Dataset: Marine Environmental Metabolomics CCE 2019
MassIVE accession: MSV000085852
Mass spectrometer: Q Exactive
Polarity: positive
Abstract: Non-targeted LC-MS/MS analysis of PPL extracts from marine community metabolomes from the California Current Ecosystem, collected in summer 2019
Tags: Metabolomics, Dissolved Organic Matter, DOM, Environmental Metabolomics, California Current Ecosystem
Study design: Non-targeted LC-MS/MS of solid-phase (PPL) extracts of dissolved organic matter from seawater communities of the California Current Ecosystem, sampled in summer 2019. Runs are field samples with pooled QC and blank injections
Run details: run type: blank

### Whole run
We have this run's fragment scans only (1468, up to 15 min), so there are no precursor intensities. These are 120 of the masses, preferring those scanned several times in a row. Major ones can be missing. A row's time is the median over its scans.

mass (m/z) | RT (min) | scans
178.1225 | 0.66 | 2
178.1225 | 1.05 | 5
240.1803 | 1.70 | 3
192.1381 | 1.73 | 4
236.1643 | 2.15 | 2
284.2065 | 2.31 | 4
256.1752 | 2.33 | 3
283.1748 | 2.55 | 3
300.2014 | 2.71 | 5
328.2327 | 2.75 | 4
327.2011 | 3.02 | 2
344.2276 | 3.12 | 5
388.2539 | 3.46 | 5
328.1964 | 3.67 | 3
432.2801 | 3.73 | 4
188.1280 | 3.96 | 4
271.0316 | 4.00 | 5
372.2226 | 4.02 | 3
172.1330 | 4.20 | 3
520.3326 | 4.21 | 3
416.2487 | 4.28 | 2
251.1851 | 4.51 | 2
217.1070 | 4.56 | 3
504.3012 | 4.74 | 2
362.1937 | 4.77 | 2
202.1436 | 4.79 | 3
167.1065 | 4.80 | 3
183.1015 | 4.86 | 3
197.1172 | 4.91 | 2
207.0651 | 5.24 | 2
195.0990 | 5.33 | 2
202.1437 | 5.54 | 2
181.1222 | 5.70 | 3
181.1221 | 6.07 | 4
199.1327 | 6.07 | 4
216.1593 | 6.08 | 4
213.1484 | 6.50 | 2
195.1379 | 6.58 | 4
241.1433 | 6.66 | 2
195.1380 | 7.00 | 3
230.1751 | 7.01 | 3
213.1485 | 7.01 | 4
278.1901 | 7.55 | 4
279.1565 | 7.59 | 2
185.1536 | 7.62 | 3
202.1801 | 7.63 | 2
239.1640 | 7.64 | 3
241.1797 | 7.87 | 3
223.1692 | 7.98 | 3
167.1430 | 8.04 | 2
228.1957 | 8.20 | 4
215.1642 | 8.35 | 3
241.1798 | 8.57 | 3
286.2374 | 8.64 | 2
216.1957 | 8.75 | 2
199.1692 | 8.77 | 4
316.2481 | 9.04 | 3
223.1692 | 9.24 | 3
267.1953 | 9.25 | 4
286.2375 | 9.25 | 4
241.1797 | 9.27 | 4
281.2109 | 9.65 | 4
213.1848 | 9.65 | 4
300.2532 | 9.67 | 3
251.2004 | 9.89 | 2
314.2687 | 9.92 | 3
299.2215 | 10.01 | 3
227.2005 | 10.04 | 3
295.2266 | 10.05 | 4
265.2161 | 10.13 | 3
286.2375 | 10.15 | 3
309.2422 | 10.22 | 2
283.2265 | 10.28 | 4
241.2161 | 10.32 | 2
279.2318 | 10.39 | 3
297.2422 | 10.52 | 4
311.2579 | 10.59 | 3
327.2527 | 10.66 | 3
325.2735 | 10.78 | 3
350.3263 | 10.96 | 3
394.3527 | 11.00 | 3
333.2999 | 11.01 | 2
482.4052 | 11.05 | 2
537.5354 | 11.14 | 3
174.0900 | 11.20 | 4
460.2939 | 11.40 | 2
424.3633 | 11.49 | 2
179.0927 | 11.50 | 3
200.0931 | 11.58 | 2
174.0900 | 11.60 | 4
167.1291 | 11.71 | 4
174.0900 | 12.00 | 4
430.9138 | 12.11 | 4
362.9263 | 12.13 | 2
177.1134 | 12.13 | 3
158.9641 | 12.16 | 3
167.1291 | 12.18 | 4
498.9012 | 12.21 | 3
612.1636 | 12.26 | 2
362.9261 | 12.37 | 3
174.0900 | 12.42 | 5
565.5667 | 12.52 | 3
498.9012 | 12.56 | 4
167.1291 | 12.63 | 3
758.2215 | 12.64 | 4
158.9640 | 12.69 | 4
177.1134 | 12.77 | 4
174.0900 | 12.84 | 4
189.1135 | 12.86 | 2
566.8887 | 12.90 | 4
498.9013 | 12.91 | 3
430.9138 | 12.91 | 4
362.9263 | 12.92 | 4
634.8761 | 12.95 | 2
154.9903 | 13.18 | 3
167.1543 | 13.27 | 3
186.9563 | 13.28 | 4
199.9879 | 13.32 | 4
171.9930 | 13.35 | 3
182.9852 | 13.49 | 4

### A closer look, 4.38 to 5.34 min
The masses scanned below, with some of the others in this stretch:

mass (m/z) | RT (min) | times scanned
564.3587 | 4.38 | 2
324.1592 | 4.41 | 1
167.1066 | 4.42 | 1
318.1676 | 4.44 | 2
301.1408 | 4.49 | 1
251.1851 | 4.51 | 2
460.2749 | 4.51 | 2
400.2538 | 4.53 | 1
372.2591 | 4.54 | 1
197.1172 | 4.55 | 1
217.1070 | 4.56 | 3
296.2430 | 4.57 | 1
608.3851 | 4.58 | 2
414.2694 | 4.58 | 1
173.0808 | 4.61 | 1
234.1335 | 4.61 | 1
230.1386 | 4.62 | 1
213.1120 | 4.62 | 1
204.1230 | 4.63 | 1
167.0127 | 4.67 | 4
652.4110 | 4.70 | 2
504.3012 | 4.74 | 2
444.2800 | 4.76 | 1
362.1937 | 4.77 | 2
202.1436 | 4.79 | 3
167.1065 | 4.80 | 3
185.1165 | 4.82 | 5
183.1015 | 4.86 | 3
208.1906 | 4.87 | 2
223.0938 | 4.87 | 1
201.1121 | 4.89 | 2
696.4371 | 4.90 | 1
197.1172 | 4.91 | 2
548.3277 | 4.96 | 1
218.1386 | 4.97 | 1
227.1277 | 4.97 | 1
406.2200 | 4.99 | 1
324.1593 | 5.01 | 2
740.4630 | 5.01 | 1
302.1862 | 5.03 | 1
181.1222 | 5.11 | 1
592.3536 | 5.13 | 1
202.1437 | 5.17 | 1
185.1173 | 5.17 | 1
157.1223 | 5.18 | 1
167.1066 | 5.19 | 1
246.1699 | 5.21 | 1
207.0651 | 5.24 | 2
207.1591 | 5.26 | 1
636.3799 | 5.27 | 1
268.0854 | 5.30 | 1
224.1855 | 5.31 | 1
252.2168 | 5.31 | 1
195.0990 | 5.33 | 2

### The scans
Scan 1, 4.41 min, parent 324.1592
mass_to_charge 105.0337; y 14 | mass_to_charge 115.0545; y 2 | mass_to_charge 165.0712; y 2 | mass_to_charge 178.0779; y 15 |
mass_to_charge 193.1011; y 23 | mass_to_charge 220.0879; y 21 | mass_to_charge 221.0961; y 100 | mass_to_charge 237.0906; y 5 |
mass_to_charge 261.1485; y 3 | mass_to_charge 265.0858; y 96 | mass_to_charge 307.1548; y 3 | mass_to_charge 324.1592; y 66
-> Ion formula C20H22NO3+; adduct and structure open. Estimated probability 1.00.
Peak formulas, by exact mass: 105.0337 C7H5O+ | 178.0779 C14H10+• | 193.1011 C15H13+ (C5H9NO3 lost) | 221.0961 C16H13O+ (C4H9NO2 lost) | 265.0858 C17H13O3+ (C3H9N lost) | 324.1592 C20H22NO3+ (precursor)

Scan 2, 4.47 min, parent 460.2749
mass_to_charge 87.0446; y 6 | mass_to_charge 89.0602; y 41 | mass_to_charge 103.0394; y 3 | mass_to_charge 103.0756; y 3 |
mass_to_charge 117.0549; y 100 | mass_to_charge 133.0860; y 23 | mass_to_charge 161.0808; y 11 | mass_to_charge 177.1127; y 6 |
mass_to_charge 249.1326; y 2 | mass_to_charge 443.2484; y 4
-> Likely COC(=O)COCCOCCOCCOCCOCCOCCOCCOCCO (C19H38O11, [M+NH4]+). Estimated probability 0.74. Likely class: Carboxylic acids and derivatives.
Candidates for C19H38O11 [M+NH4]+, with the chance of each: COC(=O)COCCOCCOCCOCCOCCOCCOCCOCCO 0.74 | O=C(O)CCOCCOCCOCCOCCOCCOCCOCCOCCO 0.05 | other 0.21
Peak formulas, by exact mass: 87.0446 C4H7O2+ | 89.0602 C4H9O2+ | 117.0549 C5H9O3+ | 133.0860 C6H13O3+ | 161.0808 C7H13O4+ | 177.1127 C8H17O4+

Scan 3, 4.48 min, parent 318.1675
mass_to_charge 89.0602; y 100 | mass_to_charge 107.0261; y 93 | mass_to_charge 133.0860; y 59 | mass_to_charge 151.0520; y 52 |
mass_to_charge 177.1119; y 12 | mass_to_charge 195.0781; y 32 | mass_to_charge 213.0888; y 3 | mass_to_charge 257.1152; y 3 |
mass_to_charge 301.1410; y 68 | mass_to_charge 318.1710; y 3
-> [M+NH4]+ of C12H25ClO6; best candidate, uncertain: OCCOCCOCCOCCOCCOCCCl. Estimated probability 0.55.
Candidates for C12H25ClO6 [M+NH4]+, with the chance of each: OCCOCCOCCOCCOCCOCCCl 0.55 | other 0.45
Peak formulas, by exact mass: 89.0602 C4H9O2+ | 107.0261 C4H8ClO+ | 133.0860 C6H13O3+ | 151.0520 C6H12ClO2+ | 318.1710 C12H29ClNO6+ (precursor)

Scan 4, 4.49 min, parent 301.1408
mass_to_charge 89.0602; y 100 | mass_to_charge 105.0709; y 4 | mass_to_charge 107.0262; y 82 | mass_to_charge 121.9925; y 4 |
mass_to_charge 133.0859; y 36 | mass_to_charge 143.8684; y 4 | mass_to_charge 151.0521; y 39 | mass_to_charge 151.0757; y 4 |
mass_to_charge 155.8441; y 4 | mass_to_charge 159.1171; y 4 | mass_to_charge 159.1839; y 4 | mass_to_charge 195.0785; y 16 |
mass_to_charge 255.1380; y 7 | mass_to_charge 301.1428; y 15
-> Comes out with scan 3, and the two masses fit one molecule, C12H25ClO6, as [M+NH4]+ there and [M+H]+ here. So this ion is probably C12H26ClO6+.
Candidates for C12H25ClO6 [M+H]+, with the chance of each: OCCOCCOCCOCCOCCOCCCl 0.48 | other 0.52
Peak formulas, by exact mass: 89.0602 C4H9O2+ | 105.0709 C8H9+ | 107.0262 C4H8ClO+ (C8H18O5 lost) | 133.0859 C6H13O3+ (C6H13ClO3 lost) | 151.0521 C6H12ClO2+ (C6H14O4 lost) | 195.0785 C8H16ClO3+ (C4H10O3 lost) | 301.1428 C12H26ClO6+ (precursor)

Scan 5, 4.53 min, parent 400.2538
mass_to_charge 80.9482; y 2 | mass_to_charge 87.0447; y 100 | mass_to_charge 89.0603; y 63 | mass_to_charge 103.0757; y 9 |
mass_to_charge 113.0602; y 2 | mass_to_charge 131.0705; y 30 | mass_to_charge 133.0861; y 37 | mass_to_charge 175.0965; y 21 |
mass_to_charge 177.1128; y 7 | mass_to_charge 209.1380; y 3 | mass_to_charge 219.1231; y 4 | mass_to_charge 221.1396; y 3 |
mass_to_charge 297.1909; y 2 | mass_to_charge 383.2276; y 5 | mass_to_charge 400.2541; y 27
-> C17H38NO9+; most likely C17H34O9 as [M+NH4]+. No structure assigned. Estimated probability 0.99.
Peak formulas, by exact mass: 87.0447 C4H7O2+ | 89.0603 C4H9O2+ | 103.0757 C5H11O2+ | 131.0705 C6H11O3+ | 133.0861 C6H13O3+ | 175.0965 C8H15O4+ | 177.1128 C8H17O4+ | 400.2541 C17H38NO9+ (precursor)

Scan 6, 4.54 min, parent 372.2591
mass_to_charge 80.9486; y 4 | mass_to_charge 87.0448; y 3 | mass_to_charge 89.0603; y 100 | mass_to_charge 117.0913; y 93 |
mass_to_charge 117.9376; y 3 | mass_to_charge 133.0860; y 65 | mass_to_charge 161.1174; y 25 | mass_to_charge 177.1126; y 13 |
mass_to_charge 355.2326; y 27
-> Likely CCOCCOCCOCCOCCOCCOCCOCCO (C16H34O8, [M+NH4]+). Estimated probability 0.71.
Candidates for C16H34O8 [M+NH4]+, with the chance of each: CCOCCOCCOCCOCCOCCOCCOCCO 0.71 | other 0.29
Peak formulas, by exact mass: 89.0603 C4H9O2+ | 117.0913 C6H13O2+ | 133.0860 C6H13O3+ | 161.1174 C8H17O3+ | 177.1126 C8H17O4+

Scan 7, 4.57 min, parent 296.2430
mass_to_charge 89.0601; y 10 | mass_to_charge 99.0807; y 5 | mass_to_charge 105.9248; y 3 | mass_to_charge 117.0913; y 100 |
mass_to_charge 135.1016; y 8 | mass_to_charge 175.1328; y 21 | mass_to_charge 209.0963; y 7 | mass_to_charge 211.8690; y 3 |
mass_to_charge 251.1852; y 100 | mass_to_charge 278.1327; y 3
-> [M+NH4]+ of C14H30O5; best candidate, uncertain: CCOCC(C)OCC(C)OCC(C)OCC(C)O. Estimated probability 0.62. Likely class: Organooxygen compounds.
Candidates for C14H30O5 [M+NH4]+, with the chance of each: CCOCC(C)OCC(C)OCC(C)OCC(C)O 0.62 | 2-[2-[2-(2-ethoxypropoxy)propoxy]propoxy]propan-1-ol, CCOC(C)COC(C)COC(C)COC(C)CO 0.06 | other 0.32
Peak formulas, by exact mass: 89.0601 C4H9O2+ | 99.0807 C6H11O+ | 117.0913 C6H13O2+ | 135.1016 C6H15O3+ (C8H19NO2 lost) | 251.1852 C12H27O5+ (C2H7N lost)

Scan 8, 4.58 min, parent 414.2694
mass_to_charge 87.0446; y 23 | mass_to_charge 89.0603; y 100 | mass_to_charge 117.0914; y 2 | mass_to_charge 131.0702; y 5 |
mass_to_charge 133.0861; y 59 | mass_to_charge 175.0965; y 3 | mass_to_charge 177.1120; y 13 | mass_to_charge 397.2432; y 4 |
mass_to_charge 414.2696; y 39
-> Ion formula C18H40NO9+; adduct and structure open. Estimated probability 0.99. Likely class: Organooxygen compounds.
Candidates, with the chance of each: C=COCCOCCOCCOCCOCCOCCOCCOCCO as [M+NH4]+ 0.45 | NCCOCCOCCOCCOCCOCCOCCOCCOCCO as [M+H]+ 0.21 | CCCC(=O)OCCOCCOCCOCCOCCOCCOCCO as [M+NH4]+ 0.04 | other 0.30
Peak formulas, by exact mass: 87.0446 C4H7O2+ | 89.0603 C4H9O2+ | 131.0702 C6H11O3+ | 133.0861 C6H13O3+ | 177.1120 C8H17O4+ | 414.2696 C18H40NO9+ (precursor)

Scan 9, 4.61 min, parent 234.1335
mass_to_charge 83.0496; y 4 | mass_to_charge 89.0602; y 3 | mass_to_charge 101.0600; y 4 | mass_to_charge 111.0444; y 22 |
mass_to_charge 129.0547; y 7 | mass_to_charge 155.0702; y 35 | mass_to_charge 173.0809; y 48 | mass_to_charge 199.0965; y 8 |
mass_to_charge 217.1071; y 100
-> Ion formula C10H20NO5+; adduct and structure open. Estimated probability 1.00.
Peak formulas, by exact mass: 111.0444 C6H7O2+ | 129.0547 C6H9O3+ (C4H11NO2 lost) | 155.0702 C8H11O3+ | 173.0809 C8H13O4+ (C2H7NO lost) | 199.0965 C10H15O4+ (H2O + NH3 lost) | 217.1071 C10H17O5+ (NH3 lost)

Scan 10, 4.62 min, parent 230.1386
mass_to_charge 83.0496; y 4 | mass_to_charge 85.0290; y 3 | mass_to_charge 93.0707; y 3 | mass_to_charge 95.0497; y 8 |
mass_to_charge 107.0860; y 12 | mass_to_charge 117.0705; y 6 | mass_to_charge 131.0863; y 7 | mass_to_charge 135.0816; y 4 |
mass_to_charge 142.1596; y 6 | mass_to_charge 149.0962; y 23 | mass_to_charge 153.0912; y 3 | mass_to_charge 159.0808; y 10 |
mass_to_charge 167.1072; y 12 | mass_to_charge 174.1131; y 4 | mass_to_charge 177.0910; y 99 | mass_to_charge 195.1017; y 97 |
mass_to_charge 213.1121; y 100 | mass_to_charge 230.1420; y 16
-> Ion formula C11H20NO4+; adduct and structure open. Estimated probability 1.00.
Peak formulas, by exact mass: 95.0497 C6H7O+ (C5H13NO3 lost) | 107.0860 C8H11+ (C3H9NO4 lost) | 117.0705 C9H9+ | 131.0863 C10H11+ | 135.0816 C9H11O+ | 149.0962 C10H13O+ | 159.0808 C11H11O+ | 167.1072 C10H15O2+ (CH5NO2 lost) | 177.0910 C11H13O2+ (2 H2O + NH3 lost) | 195.1017 C11H15O3+ (H2O + NH3 lost) | 213.1121 C11H17O4+ (NH3 lost) | 230.1420 C11H20NO4+ (precursor)

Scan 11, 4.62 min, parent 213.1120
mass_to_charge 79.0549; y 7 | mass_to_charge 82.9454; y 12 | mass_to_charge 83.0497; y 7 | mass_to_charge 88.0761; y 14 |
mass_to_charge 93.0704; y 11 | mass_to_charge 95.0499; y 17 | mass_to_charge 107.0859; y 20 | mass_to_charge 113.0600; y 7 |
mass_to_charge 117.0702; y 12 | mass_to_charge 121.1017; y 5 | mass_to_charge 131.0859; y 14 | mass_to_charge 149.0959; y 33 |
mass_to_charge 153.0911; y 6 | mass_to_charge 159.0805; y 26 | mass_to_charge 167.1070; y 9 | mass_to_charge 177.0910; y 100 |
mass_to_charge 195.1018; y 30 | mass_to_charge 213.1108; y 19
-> C11H17O4+; most likely C11H16O4 as [M+H]+. No structure assigned. Estimated probability 0.76.
Peak formulas, by exact mass: 79.0549 C6H7+ (C5H10O4 lost) | 83.0497 C5H7O+ (C6H10O3 lost) | 93.0704 C7H9+ (C4H8O4 lost) | 95.0499 C6H7O+ (C5H10O3 lost) | 107.0859 C8H11+ (C3H6O4 lost) | 113.0600 C6H9O2+ (C5H8O2 lost) | 117.0702 C9H9+ | 121.1017 C9H13+ (C2H4O4 lost) | 131.0859 C10H11+ | 149.0959 C10H13O+ (CH2O2 + H2O lost) | 153.0911 C9H13O2+ (C2H4O2 lost) | 159.0805 C11H11O+ (3 H2O lost) | 167.1070 C10H15O2+ (CH2O2 lost) | 177.0910 C11H13O2+ (2 H2O lost) | 195.1018 C11H15O3+ (H2O lost) | 213.1108 C11H17O4+ (precursor)

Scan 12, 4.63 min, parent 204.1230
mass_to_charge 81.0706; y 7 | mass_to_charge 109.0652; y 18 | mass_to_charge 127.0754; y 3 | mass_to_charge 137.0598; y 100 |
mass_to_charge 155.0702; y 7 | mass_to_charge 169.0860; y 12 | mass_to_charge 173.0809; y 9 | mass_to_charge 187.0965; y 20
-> Ion formula C9H18NO4+; adduct and structure open. Estimated probability 1.00.
Peak formulas, by exact mass: 81.0706 C6H9+ (C3H9NO4 lost) | 109.0652 C7H9O+ | 137.0598 C8H9O2+ | 155.0702 C8H11O3+ | 169.0860 C9H13O3+ (H2O + NH3 lost) | 173.0809 C8H13O4+ (CH5N lost) | 187.0965 C9H15O4+ (NH3 lost)

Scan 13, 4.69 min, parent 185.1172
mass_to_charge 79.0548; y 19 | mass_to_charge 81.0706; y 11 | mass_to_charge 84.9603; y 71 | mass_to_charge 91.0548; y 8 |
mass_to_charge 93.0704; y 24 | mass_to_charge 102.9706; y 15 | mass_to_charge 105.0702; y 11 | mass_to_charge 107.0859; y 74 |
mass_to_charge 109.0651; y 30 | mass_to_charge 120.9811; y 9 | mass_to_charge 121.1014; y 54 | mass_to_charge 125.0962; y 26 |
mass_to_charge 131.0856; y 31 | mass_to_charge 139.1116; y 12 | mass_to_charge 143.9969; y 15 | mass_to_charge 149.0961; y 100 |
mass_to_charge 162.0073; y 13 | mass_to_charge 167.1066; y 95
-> Ion formula C10H17O3+; adduct and structure open. Estimated probability 1.00.
Peak formulas, by exact mass: 79.0548 C6H7+ (C4H10O3 lost) | 81.0706 C6H9+ (C4H8O3 lost) | 91.0548 C7H7+ | 93.0704 C7H9+ (C3H8O3 lost) | 105.0702 C8H9+ | 107.0859 C8H11+ (C2H6O3 lost) | 109.0651 C7H9O+ (C3H8O2 lost) | 121.1014 C9H13+ (CH2O2 + H2O lost) | 125.0962 C8H13O+ (C2H4O2 lost) | 131.0856 C10H11+ (3 H2O lost) | 139.1116 C9H15O+ (CH2O2 lost) | 149.0961 C10H13O+ (2 H2O lost) | 167.1066 C10H15O2+ (H2O lost)

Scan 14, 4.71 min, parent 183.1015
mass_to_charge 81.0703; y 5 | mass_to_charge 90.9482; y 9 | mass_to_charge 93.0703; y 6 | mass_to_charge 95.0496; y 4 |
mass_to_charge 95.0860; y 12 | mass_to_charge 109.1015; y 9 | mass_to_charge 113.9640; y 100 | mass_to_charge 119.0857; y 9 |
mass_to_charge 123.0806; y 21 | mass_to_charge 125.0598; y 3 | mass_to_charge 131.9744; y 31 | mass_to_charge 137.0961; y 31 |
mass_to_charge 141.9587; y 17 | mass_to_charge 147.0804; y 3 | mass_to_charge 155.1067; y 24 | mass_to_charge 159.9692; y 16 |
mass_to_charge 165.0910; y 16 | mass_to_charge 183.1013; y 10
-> C10H15O3+; most likely C10H14O3 as [M+H]+. No structure assigned. Much of the strong signal is not assigned to this ion.

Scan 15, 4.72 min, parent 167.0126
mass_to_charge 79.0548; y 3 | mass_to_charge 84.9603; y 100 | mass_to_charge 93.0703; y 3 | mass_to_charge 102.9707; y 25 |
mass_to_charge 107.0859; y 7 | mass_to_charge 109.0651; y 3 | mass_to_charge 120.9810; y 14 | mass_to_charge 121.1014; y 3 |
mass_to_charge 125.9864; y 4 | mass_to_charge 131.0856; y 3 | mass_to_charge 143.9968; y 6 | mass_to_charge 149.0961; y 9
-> Likely inorganic or metal-containing ion. Estimated probability 0.80.

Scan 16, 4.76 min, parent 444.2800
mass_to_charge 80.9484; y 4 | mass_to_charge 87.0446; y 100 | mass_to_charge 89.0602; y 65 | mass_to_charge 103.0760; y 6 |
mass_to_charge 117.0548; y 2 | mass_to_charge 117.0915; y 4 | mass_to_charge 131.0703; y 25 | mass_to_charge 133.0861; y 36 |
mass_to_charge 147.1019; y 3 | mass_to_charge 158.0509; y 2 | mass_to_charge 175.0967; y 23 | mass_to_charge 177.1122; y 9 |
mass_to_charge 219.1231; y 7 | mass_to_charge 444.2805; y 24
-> C19H42NO10+; most likely C19H38O10 as [M+NH4]+. No structure assigned. Estimated probability 0.92.
Candidates for C19H38O10 [M+NH4]+, with the chance of each: COCCOCCOCCOCCOCCOCCOCCOCCC(=O)OC 0.14 | OCCOCCOCCOCCOCCOCCOCCOCCOCC1CO1 0.05 | other 0.81
Peak formulas, by exact mass: 87.0446 C4H7O2+ | 89.0602 C4H9O2+ | 103.0760 C5H11O2+ | 131.0703 C6H11O3+ | 133.0861 C6H13O3+ | 175.0967 C8H15O4+ | 177.1122 C8H17O4+ | 219.1231 C10H19O5+ | 444.2805 C19H42NO10+ (precursor)

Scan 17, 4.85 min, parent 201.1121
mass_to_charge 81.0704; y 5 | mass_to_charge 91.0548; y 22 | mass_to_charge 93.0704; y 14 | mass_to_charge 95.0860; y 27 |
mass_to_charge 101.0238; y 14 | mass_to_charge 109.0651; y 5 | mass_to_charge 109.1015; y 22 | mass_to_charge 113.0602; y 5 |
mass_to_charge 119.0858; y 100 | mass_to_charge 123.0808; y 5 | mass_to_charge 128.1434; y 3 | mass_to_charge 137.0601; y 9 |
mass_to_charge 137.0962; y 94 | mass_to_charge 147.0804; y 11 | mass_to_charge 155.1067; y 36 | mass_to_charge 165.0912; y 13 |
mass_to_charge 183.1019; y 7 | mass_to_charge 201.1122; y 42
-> Ion formula C10H17O4+; adduct and structure open. Estimated probability 1.00.
Peak formulas, by exact mass: 81.0704 C6H9+ (C4H8O4 lost) | 91.0548 C7H7+ | 93.0704 C7H9+ (C3H8O4 lost) | 95.0860 C7H11+ (C3H6O4 lost) | 101.0238 C4H5O3+ (C6H12O lost) | 109.0651 C7H9O+ (C3H8O3 lost) | 109.1015 C8H13+ (C2H4O4 lost) | 113.0602 C6H9O2+ (C4H8O2 lost) | 119.0858 C9H11+ | 123.0808 C8H11O+ (C2H6O3 lost) | 137.0601 C8H9O2+ | 137.0962 C9H13O+ (CH2O2 + H2O lost) | 147.0804 C10H11O+ (3 H2O lost) | 155.1067 C9H15O2+ (CH2O2 lost) | 165.0912 C10H13O2+ (2 H2O lost) | 183.1019 C10H15O3+ (H2O lost) | 201.1122 C10H17O4+ (precursor)

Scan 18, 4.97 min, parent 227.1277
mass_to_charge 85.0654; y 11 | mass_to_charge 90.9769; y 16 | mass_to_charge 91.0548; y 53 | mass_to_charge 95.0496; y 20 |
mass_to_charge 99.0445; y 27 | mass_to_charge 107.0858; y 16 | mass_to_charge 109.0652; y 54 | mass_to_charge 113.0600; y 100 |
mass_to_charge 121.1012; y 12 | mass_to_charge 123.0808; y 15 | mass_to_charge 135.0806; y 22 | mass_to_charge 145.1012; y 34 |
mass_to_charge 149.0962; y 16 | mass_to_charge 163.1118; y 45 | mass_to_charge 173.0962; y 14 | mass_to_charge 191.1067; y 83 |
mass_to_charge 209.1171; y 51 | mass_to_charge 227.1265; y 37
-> C12H19O4+; most likely C12H18O4 as [M+H]+. No structure assigned. Estimated probability 0.94.
Peak formulas, by exact mass: 85.0654 C5H9O+ (C7H10O3 lost) | 91.0548 C7H7+ (C5H12O4 lost) | 95.0496 C6H7O+ (C6H12O3 lost) | 99.0445 C5H7O2+ (C7H12O2 lost) | 107.0858 C8H11+ (C4H8O4 lost) | 109.0652 C7H9O+ (C5H10O3 lost) | 113.0600 C6H9O2+ (C6H10O2 lost) | 121.1012 C9H13+ (C3H6O4 lost) | 123.0808 C8H11O+ (C4H8O3 lost) | 135.0806 C9H11O+ (C3H8O3 lost) | 145.1012 C11H13+ | 149.0962 C10H13O+ (C2H6O3 lost) | 163.1118 C11H15O+ (CH2O2 + H2O lost) | 173.0962 C12H13O+ (3 H2O lost) | 191.1067 C12H15O2+ (2 H2O lost) | 209.1171 C12H17O3+ (H2O lost) | 227.1265 C12H19O4+ (precursor)

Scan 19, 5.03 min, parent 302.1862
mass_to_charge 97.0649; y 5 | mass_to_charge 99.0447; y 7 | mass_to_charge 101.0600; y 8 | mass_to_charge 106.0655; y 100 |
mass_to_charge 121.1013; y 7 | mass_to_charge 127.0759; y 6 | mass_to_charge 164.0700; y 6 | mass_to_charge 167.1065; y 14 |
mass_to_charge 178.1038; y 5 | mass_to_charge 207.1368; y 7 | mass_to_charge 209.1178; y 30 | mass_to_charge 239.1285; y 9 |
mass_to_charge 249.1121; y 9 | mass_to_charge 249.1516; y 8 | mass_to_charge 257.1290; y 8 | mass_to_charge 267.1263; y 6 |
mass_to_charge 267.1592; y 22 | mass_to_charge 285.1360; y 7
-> By mass alone: 127.0759 C7H11O2+, 121.1013 C9H13+, 106.0655 C7H8N+, 101.0600 C5H9O2+, 99.0447 C5H7O2+, 97.0649 C6H9O+. Tentative formulas, best first: C17H24N3O2+ 0.44.

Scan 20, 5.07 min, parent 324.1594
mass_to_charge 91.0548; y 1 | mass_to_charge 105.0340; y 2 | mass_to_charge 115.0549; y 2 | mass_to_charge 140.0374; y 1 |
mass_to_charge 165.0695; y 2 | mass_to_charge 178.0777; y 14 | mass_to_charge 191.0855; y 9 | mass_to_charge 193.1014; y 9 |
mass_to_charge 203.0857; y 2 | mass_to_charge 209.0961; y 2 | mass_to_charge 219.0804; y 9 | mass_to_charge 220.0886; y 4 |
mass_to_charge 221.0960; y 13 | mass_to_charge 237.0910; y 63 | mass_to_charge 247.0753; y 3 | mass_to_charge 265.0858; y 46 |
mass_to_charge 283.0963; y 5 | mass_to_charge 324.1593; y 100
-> Ion formula C20H22NO3+; adduct and structure open. Estimated probability 1.00.
Peak formulas, by exact mass: 178.0777 C14H10+• | 191.0855 C15H11+ (C5H11NO3 lost) | 193.1014 C15H13+ (C5H9NO3 lost) | 219.0804 C16H11O+ (C4H11NO2 lost) | 221.0960 C16H13O+ (C4H9NO2 lost) | 237.0910 C16H13O2+ (C4H9NO lost) | 265.0858 C17H13O3+ (C3H9N lost) | 324.1593 C20H22NO3+ (precursor)

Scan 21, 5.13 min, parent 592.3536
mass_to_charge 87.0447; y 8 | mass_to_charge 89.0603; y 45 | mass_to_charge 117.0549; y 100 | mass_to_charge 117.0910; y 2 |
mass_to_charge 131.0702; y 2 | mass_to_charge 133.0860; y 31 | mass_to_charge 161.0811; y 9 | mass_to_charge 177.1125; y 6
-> Likely COC(=O)COCCOCCOCCOCCOCCOCCOCCOCCOCCOCCOCCO (C25H50O14, [M+NH4]+). Estimated probability 0.74. Likely class: Carboxylic acids and derivatives.
Candidates for C25H50O14 [M+NH4]+, with the chance of each: COC(=O)COCCOCCOCCOCCOCCOCCOCCOCCOCCOCCOCCO 0.74 | other 0.26
Peak formulas, by exact mass: 87.0447 C4H7O2+ | 89.0603 C4H9O2+ | 117.0549 C5H9O3+ | 133.0860 C6H13O3+ | 161.0811 C7H13O4+ | 177.1125 C8H17O4+

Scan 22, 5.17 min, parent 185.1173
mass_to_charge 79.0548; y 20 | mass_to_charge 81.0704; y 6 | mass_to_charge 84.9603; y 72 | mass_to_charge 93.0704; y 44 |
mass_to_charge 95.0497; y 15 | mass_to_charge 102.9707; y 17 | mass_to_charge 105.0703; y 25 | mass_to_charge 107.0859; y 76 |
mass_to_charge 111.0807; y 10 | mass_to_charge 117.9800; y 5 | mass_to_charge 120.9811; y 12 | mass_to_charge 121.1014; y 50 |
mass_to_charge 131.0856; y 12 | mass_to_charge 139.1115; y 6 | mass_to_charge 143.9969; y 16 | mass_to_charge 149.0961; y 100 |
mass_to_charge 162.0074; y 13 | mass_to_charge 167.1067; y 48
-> Ion formula C10H17O3+; adduct and structure open. Estimated probability 1.00.
Peak formulas, by exact mass: 79.0548 C6H7+ (C4H10O3 lost) | 81.0704 C6H9+ (C4H8O3 lost) | 93.0704 C7H9+ (C3H8O3 lost) | 95.0497 C6H7O+ (C4H10O2 lost) | 105.0703 C8H9+ | 107.0859 C8H11+ (C2H6O3 lost) | 111.0807 C7H11O+ (C3H6O2 lost) | 121.1014 C9H13+ (CH2O2 + H2O lost) | 131.0856 C10H11+ (3 H2O lost) | 139.1115 C9H15O+ (CH2O2 lost) | 149.0961 C10H13O+ (2 H2O lost) | 167.1067 C10H15O2+ (H2O lost)

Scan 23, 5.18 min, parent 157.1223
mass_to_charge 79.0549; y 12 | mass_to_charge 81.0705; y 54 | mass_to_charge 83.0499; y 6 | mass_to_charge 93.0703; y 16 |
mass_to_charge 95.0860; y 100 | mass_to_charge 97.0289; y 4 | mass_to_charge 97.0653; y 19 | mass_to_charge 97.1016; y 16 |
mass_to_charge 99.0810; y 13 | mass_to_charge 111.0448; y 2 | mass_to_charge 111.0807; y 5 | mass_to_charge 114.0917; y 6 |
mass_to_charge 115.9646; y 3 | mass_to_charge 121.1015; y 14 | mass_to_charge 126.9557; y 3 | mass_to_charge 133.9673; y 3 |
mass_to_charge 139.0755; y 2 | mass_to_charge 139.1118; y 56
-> C9H17O2+; most likely C9H16O2 as [M+H]+. No structure assigned. Estimated probability 0.80.
Peak formulas, by exact mass: 79.0549 C6H7+ | 81.0705 C6H9+ (C3H8O2 lost) | 83.0499 C5H7O+ (C4H10O lost) | 93.0703 C7H9+ | 95.0860 C7H11+ (C2H6O2 lost) | 97.0653 C6H9O+ (C3H8O lost) | 97.1016 C7H13+ (C2H4O2 lost) | 99.0810 C6H11O+ (C3H6O lost) | 111.0807 C7H11O+ (C2H6O lost) | 121.1015 C9H13+ (2 H2O lost) | 139.1118 C9H15O+ (H2O lost)

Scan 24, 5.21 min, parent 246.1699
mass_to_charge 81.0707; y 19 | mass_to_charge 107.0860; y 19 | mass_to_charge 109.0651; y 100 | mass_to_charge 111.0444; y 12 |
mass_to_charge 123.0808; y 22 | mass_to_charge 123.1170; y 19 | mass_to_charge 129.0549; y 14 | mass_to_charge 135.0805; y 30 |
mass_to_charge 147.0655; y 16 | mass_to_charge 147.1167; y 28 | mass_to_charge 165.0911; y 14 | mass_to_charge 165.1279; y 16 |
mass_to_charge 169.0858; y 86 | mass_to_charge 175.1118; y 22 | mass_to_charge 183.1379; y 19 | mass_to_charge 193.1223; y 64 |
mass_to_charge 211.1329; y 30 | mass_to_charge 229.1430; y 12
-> C12H24NO4+; most likely C12H20O4 as [M+NH4]+. No structure assigned. Estimated probability 0.97.
Peak formulas, by exact mass: 81.0707 C6H9+ (C6H15NO4 lost) | 107.0860 C8H11+ | 109.0651 C7H9O+ | 111.0444 C6H7O2+ | 123.0808 C8H11O+ | 123.1170 C9H15+ (C3H9NO4 lost) | 129.0549 C6H9O3+ (C6H15NO lost) | 135.0805 C9H11O+ | 147.0655 C6H11O4+ (C6H13N lost) | 147.1167 C11H15+ | 165.0911 C10H13O2+ | 165.1279 C11H17O+ | 169.0858 C9H13O3+ | 175.1118 C12H15O+ | 183.1379 C11H19O2+ (CH5NO2 lost) | 193.1223 C12H17O2+ (2 H2O + NH3 lost) | 211.1329 C12H19O3+ (H2O + NH3 lost)

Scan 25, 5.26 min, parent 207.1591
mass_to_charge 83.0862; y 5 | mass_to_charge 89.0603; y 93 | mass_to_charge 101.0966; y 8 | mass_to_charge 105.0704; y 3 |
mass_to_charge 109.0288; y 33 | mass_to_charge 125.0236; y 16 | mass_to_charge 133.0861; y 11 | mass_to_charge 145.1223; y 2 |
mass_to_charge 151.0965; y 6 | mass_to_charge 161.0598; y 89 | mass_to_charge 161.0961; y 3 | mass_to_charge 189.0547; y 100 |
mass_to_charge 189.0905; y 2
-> Best ion formula, uncertain: C10H23O4+.

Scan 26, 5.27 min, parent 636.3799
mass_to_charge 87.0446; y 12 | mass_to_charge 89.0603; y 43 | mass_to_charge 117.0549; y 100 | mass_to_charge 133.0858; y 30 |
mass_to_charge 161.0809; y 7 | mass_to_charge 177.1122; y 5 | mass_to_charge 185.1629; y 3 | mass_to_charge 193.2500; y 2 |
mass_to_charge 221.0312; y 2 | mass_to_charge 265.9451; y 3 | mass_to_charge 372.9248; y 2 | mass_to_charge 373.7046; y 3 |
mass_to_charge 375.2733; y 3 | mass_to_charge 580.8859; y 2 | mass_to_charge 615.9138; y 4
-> Likely COC(=O)COCCOCCOCCOCCOCCOCCOCCOCCOCCOCCOCCOCCO (C27H54O15, [M+NH4]+). Estimated probability 0.73. Likely class: Carboxylic acids and derivatives.
Candidates for C27H54O15 [M+NH4]+, with the chance of each: COC(=O)COCCOCCOCCOCCOCCOCCOCCOCCOCCOCCOCCOCCO 0.73 | O=C(O)CCOCCOCCOCCOCCOCCOCCOCCOCCOCCOCCOCCOCCO 0.06 | other 0.21
Peak formulas, by exact mass: 87.0446 C4H7O2+ | 89.0603 C4H9O2+ | 117.0549 C5H9O3+ | 133.0858 C6H13O3+ | 161.0809 C7H13O4+ | 177.1122 C8H17O4+

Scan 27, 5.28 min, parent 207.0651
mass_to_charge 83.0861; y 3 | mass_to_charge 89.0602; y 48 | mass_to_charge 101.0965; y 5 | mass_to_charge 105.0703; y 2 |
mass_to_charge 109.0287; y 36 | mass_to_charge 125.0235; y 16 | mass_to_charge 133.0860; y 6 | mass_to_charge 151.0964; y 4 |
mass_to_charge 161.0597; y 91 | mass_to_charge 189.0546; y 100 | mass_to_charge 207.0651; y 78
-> C11H11O4+; most likely C11H10O4 as [M+H]+. No structure assigned. Estimated probability 0.74.
Peak formulas, by exact mass: 109.0287 C6H5O2+ (C5H6O2 lost) | 125.0235 C6H5O3+ (C5H6O lost) | 161.0597 C10H9O2+ (CH2O2 lost) | 189.0546 C11H9O3+ (H2O lost) | 207.0651 C11H11O4+ (precursor)

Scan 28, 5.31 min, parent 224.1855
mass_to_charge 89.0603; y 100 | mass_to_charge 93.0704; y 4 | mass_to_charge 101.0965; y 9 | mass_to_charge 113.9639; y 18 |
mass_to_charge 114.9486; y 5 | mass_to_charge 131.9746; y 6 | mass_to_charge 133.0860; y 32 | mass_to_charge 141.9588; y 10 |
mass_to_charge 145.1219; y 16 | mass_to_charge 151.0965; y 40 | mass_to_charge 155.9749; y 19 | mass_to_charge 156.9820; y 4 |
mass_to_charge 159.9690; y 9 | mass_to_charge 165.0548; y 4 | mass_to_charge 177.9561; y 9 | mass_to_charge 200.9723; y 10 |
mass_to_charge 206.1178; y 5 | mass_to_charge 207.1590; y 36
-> [M+NH4]+ of C10H22O4: Triethylene glycol monobutyl ether, CCCCOCCOCCOCCO. Estimated probability 0.98.
Candidates for C10H22O4 [M+NH4]+, with the chance of each: Triethylene glycol monobutyl ether, CCCCOCCOCCOCCO 0.98 | other 0.02
Peak formulas, by exact mass: 89.0603 C4H9O2+ | 101.0965 C6H13O+ | 145.1219 C8H17O2+ | 151.0965 C6H15O4+ (C4H11N lost) | 207.1590 C10H23O4+ (NH3 lost)

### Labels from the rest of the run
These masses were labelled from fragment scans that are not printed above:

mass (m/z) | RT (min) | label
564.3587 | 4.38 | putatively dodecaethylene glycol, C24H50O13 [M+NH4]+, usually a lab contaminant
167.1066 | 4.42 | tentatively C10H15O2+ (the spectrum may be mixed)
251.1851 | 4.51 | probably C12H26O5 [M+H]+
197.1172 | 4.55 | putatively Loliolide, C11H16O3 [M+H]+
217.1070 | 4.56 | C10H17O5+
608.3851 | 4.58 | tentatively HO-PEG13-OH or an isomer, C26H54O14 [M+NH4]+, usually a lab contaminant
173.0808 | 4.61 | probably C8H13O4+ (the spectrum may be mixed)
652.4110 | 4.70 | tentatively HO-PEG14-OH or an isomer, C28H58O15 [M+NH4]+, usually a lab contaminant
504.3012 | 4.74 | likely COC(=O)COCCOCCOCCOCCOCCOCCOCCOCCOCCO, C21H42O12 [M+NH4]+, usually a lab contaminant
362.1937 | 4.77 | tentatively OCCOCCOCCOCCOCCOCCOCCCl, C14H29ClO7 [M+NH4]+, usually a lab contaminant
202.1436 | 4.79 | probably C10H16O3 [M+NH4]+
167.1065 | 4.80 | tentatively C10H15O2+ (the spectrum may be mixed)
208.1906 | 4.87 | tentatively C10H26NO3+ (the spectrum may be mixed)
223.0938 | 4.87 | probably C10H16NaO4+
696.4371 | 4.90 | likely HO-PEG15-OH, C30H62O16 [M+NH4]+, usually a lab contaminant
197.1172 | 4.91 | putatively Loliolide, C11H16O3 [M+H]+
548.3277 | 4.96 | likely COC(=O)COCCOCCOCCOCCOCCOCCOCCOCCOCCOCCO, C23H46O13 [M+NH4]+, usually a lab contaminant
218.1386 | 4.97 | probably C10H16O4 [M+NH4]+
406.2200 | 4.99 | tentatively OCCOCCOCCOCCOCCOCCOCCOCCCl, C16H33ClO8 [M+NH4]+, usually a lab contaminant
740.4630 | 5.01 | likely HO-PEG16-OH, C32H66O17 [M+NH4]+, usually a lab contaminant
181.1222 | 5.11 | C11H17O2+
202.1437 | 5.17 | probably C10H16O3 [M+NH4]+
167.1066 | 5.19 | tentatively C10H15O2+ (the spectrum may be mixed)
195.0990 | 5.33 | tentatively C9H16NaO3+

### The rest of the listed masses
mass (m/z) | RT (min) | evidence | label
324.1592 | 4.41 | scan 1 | C20H22NO3+
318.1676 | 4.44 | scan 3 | tentatively OCCOCCOCCOCCOCCOCCCl, C12H25ClO6 [M+NH4]+, usually a lab contaminant
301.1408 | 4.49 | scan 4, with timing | probably [M+H]+ of the molecule that gives 318.1676 (tentatively OCCOCCOCCOCCOCCOCCCl), usually a lab contaminant
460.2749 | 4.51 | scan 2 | likely COC(=O)COCCOCCOCCOCCOCCOCCOCCOCCO, C19H38O11 [M+NH4]+, usually a lab contaminant
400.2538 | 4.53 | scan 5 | probably C17H34O9 [M+NH4]+, in a PEG-type series, so probably a contaminant
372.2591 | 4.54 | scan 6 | likely CCOCCOCCOCCOCCOCCOCCOCCO, C16H34O8 [M+NH4]+, usually a lab contaminant
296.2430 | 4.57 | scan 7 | tentatively CCOCC(C)OCC(C)OCC(C)OCC(C)O, C14H30O5 [M+NH4]+, usually a lab contaminant
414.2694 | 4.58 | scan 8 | C18H40NO9+
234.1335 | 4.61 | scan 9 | C10H20NO5+
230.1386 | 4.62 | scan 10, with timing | probably [M+NH4]+ of the molecule that gives 213.1120 (C11H16O4)
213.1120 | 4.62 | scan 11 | probably C11H16O4 [M+H]+
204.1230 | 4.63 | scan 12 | C9H18NO4+
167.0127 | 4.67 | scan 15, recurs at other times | probably an inorganic or metal-containing ion (perhaps background, or a peak's tail)
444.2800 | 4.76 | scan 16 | probably C19H38O10 [M+NH4]+, in a PEG-type series, so probably a contaminant
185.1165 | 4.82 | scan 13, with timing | probably [M+H]+ of the molecule that gives 202.1436 (C10H16O3)
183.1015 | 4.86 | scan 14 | probably C10H14O3 [M+H]+ (the spectrum may be mixed)
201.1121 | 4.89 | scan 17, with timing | probably [M+H]+ of the molecule that gives 218.1386 (C10H16O4)
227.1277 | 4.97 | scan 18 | probably C12H18O4 [M+H]+
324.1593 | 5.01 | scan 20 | C20H22NO3+
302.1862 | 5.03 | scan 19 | no label
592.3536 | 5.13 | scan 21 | likely COC(=O)COCCOCCOCCOCCOCCOCCOCCOCCOCCOCCOCCO, C25H50O14 [M+NH4]+, usually a lab contaminant
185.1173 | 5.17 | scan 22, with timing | probably [M+H]+ of the molecule that gives 202.1437 (C10H16O3)
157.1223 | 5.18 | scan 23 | probably C9H16O2 [M+H]+
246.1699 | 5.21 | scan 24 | probably C12H20O4 [M+NH4]+
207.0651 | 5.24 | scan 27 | probably C11H10O4 [M+H]+
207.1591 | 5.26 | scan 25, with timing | probably [M+H]+ of the molecule that gives 224.1855 (Triethylene glycol monobutyl ether), usually a lab contaminant
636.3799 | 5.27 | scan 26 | likely COC(=O)COCCOCCOCCOCCOCCOCCOCCOCCOCCOCCOCCOCCO, C27H54O15 [M+NH4]+, usually a lab contaminant
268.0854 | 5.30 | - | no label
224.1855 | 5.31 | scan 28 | Triethylene glycol monobutyl ether, C10H22O4 [M+NH4]+, usually a lab contaminant
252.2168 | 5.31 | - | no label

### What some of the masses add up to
- At 4.44 min, 2 masses probably come from one molecule, tentatively OCCOCCOCCOCCOCCOCCCl (C12H25ClO6), usually a lab contaminant: 318.1676 [M+NH4]+ and 301.1408 [M+H]+.
- At 4.62 min, 2 masses probably come from one molecule, C11H16O4: 213.1120 [M+H]+ and 230.1386 [M+NH4]+.
- At 4.79 min, 2 masses probably come from one molecule, C10H16O3: 202.1436 [M+NH4]+ and 185.1165 [M+H]+.
- At 4.97 min, 2 masses probably come from one molecule, C10H16O4: 218.1386 [M+NH4]+ and 201.1121 [M+H]+.
- At 5.17 min, 2 masses probably come from one molecule, C10H16O3: 202.1437 [M+NH4]+ and 185.1173 [M+H]+.
- At 5.31 min, 2 masses probably come from one molecule, Triethylene glycol monobutyl ether (C10H22O4), usually a lab contaminant: 224.1855 [M+NH4]+ and 207.1591 [M+H]+.